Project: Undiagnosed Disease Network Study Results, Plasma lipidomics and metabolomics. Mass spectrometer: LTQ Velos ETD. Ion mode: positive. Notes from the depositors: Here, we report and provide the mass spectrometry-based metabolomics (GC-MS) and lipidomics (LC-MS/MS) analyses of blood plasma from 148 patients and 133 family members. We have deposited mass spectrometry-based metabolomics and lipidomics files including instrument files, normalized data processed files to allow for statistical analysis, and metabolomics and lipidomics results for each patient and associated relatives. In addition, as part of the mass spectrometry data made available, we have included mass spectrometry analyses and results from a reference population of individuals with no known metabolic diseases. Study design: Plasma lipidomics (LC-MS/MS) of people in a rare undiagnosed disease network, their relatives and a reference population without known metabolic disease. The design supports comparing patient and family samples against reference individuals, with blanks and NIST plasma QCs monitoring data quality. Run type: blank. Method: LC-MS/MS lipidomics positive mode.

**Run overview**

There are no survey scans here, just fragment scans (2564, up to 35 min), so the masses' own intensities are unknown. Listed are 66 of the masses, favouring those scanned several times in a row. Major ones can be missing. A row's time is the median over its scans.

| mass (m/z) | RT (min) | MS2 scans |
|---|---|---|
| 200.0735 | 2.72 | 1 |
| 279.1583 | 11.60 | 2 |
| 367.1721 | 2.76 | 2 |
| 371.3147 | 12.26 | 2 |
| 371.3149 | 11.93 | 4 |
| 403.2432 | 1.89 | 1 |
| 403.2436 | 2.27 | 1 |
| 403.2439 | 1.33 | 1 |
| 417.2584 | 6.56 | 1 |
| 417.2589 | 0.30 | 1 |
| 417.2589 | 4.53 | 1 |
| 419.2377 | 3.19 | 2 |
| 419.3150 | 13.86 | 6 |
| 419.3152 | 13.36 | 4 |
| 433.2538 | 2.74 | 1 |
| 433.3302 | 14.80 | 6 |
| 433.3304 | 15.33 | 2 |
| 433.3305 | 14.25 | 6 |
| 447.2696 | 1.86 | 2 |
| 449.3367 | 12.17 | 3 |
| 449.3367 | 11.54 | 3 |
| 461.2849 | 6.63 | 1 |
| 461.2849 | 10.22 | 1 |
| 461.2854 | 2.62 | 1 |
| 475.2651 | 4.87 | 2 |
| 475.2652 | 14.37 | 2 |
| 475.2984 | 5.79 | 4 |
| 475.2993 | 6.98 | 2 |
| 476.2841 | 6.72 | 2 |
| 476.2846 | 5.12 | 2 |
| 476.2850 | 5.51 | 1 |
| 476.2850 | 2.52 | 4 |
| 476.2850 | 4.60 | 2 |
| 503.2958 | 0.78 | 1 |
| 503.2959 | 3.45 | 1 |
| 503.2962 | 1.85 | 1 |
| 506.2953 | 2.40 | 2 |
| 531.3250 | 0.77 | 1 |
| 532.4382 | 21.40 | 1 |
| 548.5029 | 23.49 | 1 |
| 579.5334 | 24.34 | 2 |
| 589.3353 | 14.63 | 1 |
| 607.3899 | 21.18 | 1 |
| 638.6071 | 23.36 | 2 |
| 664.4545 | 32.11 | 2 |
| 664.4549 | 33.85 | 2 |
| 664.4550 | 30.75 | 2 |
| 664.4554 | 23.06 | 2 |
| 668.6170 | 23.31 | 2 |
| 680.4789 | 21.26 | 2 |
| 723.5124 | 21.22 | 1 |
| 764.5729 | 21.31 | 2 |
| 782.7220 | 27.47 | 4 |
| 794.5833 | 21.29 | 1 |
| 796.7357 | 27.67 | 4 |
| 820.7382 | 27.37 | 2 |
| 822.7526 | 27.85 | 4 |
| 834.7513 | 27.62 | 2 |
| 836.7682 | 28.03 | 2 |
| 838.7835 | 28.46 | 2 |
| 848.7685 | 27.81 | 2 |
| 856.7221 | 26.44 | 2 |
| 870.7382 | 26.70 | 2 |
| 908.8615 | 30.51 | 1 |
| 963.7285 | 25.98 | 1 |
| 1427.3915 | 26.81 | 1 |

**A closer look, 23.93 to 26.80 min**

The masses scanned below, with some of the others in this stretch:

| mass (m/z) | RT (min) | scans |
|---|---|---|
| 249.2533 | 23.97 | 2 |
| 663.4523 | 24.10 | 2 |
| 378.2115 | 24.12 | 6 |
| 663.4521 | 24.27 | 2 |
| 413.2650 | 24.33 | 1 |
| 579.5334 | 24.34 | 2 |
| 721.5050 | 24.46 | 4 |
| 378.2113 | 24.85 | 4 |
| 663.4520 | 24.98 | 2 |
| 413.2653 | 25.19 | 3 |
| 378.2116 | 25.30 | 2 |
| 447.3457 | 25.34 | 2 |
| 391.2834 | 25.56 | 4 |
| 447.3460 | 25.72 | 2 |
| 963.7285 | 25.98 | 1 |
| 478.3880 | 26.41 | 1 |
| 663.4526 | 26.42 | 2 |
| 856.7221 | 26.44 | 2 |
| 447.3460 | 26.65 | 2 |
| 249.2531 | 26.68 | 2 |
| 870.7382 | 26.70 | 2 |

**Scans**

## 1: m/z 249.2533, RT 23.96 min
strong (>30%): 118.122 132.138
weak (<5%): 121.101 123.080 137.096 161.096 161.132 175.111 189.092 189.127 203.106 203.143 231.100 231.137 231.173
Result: By mass alone: 132.138 C7H18NO+, 118.122 C6H16NO+.

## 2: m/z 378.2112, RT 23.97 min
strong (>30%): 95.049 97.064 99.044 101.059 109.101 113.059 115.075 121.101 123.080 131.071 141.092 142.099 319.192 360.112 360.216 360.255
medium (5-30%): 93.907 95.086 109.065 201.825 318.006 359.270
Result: Best ion formula, uncertain: C17H32NO8+. A better scan would help confirm this. Estimated probability 0.72.
Annotated peaks: 141.092 C8H13O2+; 131.071 C6H11O3+; 123.080 C8H11O+; 121.101 C9H13+; 115.075 C6H11O2+; 113.059 C6H9O2+; 109.101 C8H13+; 109.065 C7H9O+; 101.059 C5H9O2+; 99.044 C5H7O2+; 97.064 C6H9O+; 95.086 C7H11+; 95.049 C6H7O+

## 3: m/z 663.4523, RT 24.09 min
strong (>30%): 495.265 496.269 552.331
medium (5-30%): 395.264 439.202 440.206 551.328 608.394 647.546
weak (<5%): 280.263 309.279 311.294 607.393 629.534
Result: Likely Tris(2,4-di-tert-butylphenyl)phosphate, CC(C)(C)c1ccc(OP(=O)(Oc2ccc(C(C)(C)C)cc2C(C)(C)C)Oc2ccc(C(C)(C)C)cc2C(C)(C)C)c(C(C)(C)C)c1 (C42H63O4P, [M+H]+).

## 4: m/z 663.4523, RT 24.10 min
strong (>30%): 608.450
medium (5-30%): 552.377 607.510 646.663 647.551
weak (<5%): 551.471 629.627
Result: The ion is C42H64O4P+. A better scan would help confirm this. Some main peaks are unassigned, so the spectrum may be mixed.

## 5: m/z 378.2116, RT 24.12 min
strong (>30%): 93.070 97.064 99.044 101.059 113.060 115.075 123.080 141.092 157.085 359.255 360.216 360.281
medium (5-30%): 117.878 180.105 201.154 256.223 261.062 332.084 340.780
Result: Best ion formula, uncertain: C17H32NO8+. The call may need more than this one scan. Estimated probability 0.52.
Annotated peaks: 157.085 C8H13O3+; 123.080 C8H11O+; 115.075 C6H11O2+; 113.060 C6H9O2+; 101.059 C5H9O2+; 99.044 C5H7O2+; 97.064 C6H9O+; 93.070 C7H9+

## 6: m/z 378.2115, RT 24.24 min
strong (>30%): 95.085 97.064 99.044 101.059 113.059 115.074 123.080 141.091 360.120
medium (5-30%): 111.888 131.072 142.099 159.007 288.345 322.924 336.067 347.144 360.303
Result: Best ion formula, uncertain: C17H32NO8+. A better scan would help confirm this. Estimated probability 0.77.
Annotated peaks: 141.091 C8H13O2+; 123.080 C8H11O+; 115.074 C6H11O2+; 113.059 C6H9O2+; 101.059 C5H9O2+; 99.044 C5H7O2+; 97.064 C6H9O+; 95.085 C7H11+

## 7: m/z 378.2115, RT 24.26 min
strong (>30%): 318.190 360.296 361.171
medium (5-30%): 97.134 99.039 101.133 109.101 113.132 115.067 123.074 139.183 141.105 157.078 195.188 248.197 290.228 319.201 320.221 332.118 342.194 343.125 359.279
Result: Best ion formula, uncertain: C17H32NO8+. A better scan would help confirm this.

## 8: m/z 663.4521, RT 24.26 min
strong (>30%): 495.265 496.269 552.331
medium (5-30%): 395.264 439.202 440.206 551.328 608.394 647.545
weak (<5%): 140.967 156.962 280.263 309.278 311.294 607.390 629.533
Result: Likely Tris(2,4-di-tert-butylphenyl)phosphate, CC(C)(C)c1ccc(OP(=O)(Oc2ccc(C(C)(C)C)cc2C(C)(C)C)Oc2ccc(C(C)(C)C)cc2C(C)(C)C)c(C(C)(C)C)c1 (C42H63O4P, [M+H]+).

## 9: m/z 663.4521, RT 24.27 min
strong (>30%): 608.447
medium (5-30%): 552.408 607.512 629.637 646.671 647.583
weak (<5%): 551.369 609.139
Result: The ion is C42H64O4P+. A better scan would help confirm this. Some main peaks are unassigned, so the spectrum may be mixed.

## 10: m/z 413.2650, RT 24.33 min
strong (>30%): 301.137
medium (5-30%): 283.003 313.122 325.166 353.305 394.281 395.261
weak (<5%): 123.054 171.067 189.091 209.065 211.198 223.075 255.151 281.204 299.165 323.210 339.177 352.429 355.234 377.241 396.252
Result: Best ion formula, uncertain: C24H38NaO4+.

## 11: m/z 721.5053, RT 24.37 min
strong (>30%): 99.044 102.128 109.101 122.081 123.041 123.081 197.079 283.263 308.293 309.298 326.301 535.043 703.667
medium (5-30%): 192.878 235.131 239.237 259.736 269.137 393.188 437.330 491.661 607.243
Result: By mass alone: 123.081 C8H11O+, 122.081 C4H12NO3+, 109.101 C8H13+, 102.128 C6H16N+, 99.044 C5H7O2+.

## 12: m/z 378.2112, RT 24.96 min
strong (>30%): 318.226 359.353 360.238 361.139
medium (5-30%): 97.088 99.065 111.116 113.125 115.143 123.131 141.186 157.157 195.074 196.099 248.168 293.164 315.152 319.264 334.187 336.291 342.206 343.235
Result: Best ion formula, uncertain: C17H32NO8+. A better scan would help confirm this.

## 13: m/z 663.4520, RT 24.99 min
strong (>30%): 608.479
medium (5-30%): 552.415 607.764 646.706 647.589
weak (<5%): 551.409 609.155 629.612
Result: The ion is C42H64O4P+. A better scan would help confirm this.

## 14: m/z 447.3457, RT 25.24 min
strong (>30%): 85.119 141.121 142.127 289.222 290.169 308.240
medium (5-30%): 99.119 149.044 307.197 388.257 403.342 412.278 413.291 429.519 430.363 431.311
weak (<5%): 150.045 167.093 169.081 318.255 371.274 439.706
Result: Best ion formula, uncertain: C28H47O4+. A better scan would help confirm this. Some main peaks are unassigned, so the spectrum may be mixed.

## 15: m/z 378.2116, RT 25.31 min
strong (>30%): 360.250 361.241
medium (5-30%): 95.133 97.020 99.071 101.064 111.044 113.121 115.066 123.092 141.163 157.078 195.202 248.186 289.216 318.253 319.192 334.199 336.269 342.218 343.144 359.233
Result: By mass alone: 141.163 C10H21+, 123.092 C7H11N2+, 111.044 C6H7O2+.

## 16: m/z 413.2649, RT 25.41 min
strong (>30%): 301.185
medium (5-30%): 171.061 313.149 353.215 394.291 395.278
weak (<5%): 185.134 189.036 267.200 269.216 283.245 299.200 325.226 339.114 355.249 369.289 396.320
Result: Best ion formula, uncertain: C24H38NaO4+. A better scan would help confirm this.

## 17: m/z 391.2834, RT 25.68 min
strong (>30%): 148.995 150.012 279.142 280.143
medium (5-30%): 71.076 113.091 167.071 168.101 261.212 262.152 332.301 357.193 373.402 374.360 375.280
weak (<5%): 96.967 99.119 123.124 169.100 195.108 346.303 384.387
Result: The ion is C24H39O4+. A better scan would help confirm this. Some main peaks are unassigned, so the spectrum may be mixed.

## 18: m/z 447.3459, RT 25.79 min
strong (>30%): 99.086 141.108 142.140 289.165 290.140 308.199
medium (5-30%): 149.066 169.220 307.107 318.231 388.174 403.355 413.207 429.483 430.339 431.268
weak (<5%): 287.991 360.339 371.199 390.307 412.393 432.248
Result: Best ion formula, uncertain: C28H47O4+. A better scan would help confirm this. Some main peaks are unassigned, so the spectrum may be mixed.

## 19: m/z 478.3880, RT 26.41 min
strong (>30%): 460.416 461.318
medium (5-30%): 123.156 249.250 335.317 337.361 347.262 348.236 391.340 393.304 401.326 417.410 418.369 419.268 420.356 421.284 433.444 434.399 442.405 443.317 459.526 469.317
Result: Best ion formula, uncertain: C29H52NO4+.

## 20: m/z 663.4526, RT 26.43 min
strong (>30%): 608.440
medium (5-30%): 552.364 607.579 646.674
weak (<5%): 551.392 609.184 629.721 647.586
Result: Best ion formula, uncertain: C42H64O4P+. A better scan would help confirm this.

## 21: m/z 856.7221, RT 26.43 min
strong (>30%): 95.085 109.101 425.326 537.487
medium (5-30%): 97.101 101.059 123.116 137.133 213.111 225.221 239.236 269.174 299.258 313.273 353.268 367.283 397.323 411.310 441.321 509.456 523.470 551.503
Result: C50H98NO9+; most likely C50H94O9 as [M+NH4]+. No structure assigned. Estimated probability 0.75.
Annotated peaks: 551.503 C35H67O4+; 537.487 C34H65O4+; 523.470 C33H63O4+; 509.456 C32H61O4+; 441.321 C25H45O6+; 425.326 C25H45O5+; 411.310 C24H43O5+; 367.283 C22H39O4+; 353.268 C21H37O4+; 313.273 C19H37O3+; 299.258 C18H35O3+; 269.174 C15H25O4+; 239.236 C16H31O+; 225.221 C15H29O+; 213.111 C11H17O4+; 137.133 C10H17+; 123.116 C9H15+; 109.101 C8H13+; 101.059 C5H9O2+; 97.101 C7H13+; 95.085 C7H11+
Chance of each structure for C50H94O9 [M+NH4]+: CCCCCCCCCCCC(=O)OCC(COCC(COC(=O)CCCCCCCCC)OC(=O)CCCCCCCCC)OC(=O)CCCCCCCCCCC (18%); CCCCCCCCCCCCCCCCCC(=O)OCC(COC(=O)CCCCCCCCCCCCCCCCC)OCC(COC(=O)CCC)OC(=O)CCC (5%); other (77%)

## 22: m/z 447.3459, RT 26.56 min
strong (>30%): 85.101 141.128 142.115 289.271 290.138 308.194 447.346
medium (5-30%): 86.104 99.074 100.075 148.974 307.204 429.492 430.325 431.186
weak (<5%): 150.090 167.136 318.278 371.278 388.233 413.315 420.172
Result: Best ion formula, uncertain: C28H47O4+.

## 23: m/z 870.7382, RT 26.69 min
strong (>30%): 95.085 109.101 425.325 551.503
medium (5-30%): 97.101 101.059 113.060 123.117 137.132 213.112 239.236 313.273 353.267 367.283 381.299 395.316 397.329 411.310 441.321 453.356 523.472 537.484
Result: Best ion formula, uncertain: C51H100NO9+. Estimated probability 0.51.
Annotated peaks: 551.503 C35H67O4+; 523.472 C33H63O4+; 453.356 C27H49O5+; 441.321 C25H45O6+; 425.325 C25H45O5+; 411.310 C24H43O5+; 397.329 C24H45O4+; 395.316 C24H43O4+; 381.299 C23H41O4+; 367.283 C22H39O4+; 353.267 C21H37O4+; 313.273 C19H37O3+; 239.236 C16H31O+; 213.112 C11H17O4+; 137.132 C10H17+; 123.117 C9H15+; 113.060 C6H9O2+; 109.101 C8H13+; 101.059 C5H9O2+; 97.101 C7H13+; 95.085 C7H11+

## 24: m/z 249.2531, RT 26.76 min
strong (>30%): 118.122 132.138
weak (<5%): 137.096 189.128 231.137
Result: By mass alone: 132.138 C7H18NO+, 118.122 C6H16NO+.

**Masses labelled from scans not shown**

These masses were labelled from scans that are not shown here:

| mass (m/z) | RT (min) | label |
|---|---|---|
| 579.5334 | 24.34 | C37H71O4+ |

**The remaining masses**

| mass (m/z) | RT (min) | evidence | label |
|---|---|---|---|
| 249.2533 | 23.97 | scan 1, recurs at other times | unknown (perhaps background, or a peak's tail) |
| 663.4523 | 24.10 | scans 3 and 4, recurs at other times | likely Tris(2,4-di-tert-butylphenyl)phosphate, C42H63O4P [M+H]+, usually a lab contaminant (perhaps background, or a peak's tail) |
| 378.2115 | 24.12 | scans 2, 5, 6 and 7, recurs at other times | tentatively C17H32NO8+ (perhaps background, or a peak's tail) |
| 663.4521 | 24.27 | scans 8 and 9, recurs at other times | likely Tris(2,4-di-tert-butylphenyl)phosphate, C42H63O4P [M+H]+, usually a lab contaminant (perhaps background, or a peak's tail) |
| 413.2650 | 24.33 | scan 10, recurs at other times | tentatively C24H38NaO4+ (perhaps background, or a peak's tail) |
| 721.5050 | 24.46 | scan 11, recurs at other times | unknown (perhaps background, or a peak's tail) |
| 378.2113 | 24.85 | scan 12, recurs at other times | tentatively C17H32NO8+ (perhaps background, or a peak's tail) |
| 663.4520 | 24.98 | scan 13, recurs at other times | probably C42H64O4P+ (perhaps background, or a peak's tail) |
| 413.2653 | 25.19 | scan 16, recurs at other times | tentatively C24H38NaO4+ (perhaps background, or a peak's tail) |
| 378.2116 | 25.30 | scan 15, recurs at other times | unknown (perhaps background, or a peak's tail) |
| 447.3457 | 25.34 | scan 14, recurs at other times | tentatively C28H47O4+ (the spectrum may be mixed) (perhaps background, or a peak's tail) |
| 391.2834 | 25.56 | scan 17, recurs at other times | probably C24H39O4+ (the spectrum may be mixed) (perhaps background, or a peak's tail) |
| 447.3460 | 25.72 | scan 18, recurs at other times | tentatively C28H47O4+ (the spectrum may be mixed) (perhaps background, or a peak's tail) |
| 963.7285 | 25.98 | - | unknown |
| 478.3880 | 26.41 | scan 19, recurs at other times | tentatively C29H52NO4+ (perhaps background, or a peak's tail) |
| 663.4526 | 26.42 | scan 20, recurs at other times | tentatively C42H64O4P+ (perhaps background, or a peak's tail) |
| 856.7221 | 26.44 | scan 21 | probably C50H94O9 [M+NH4]+ |
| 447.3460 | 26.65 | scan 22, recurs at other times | tentatively C28H47O4+ (perhaps background, or a peak's tail) |
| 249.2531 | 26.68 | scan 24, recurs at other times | unknown (perhaps background, or a peak's tail) |
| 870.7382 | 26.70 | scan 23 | tentatively C51H100NO9+ |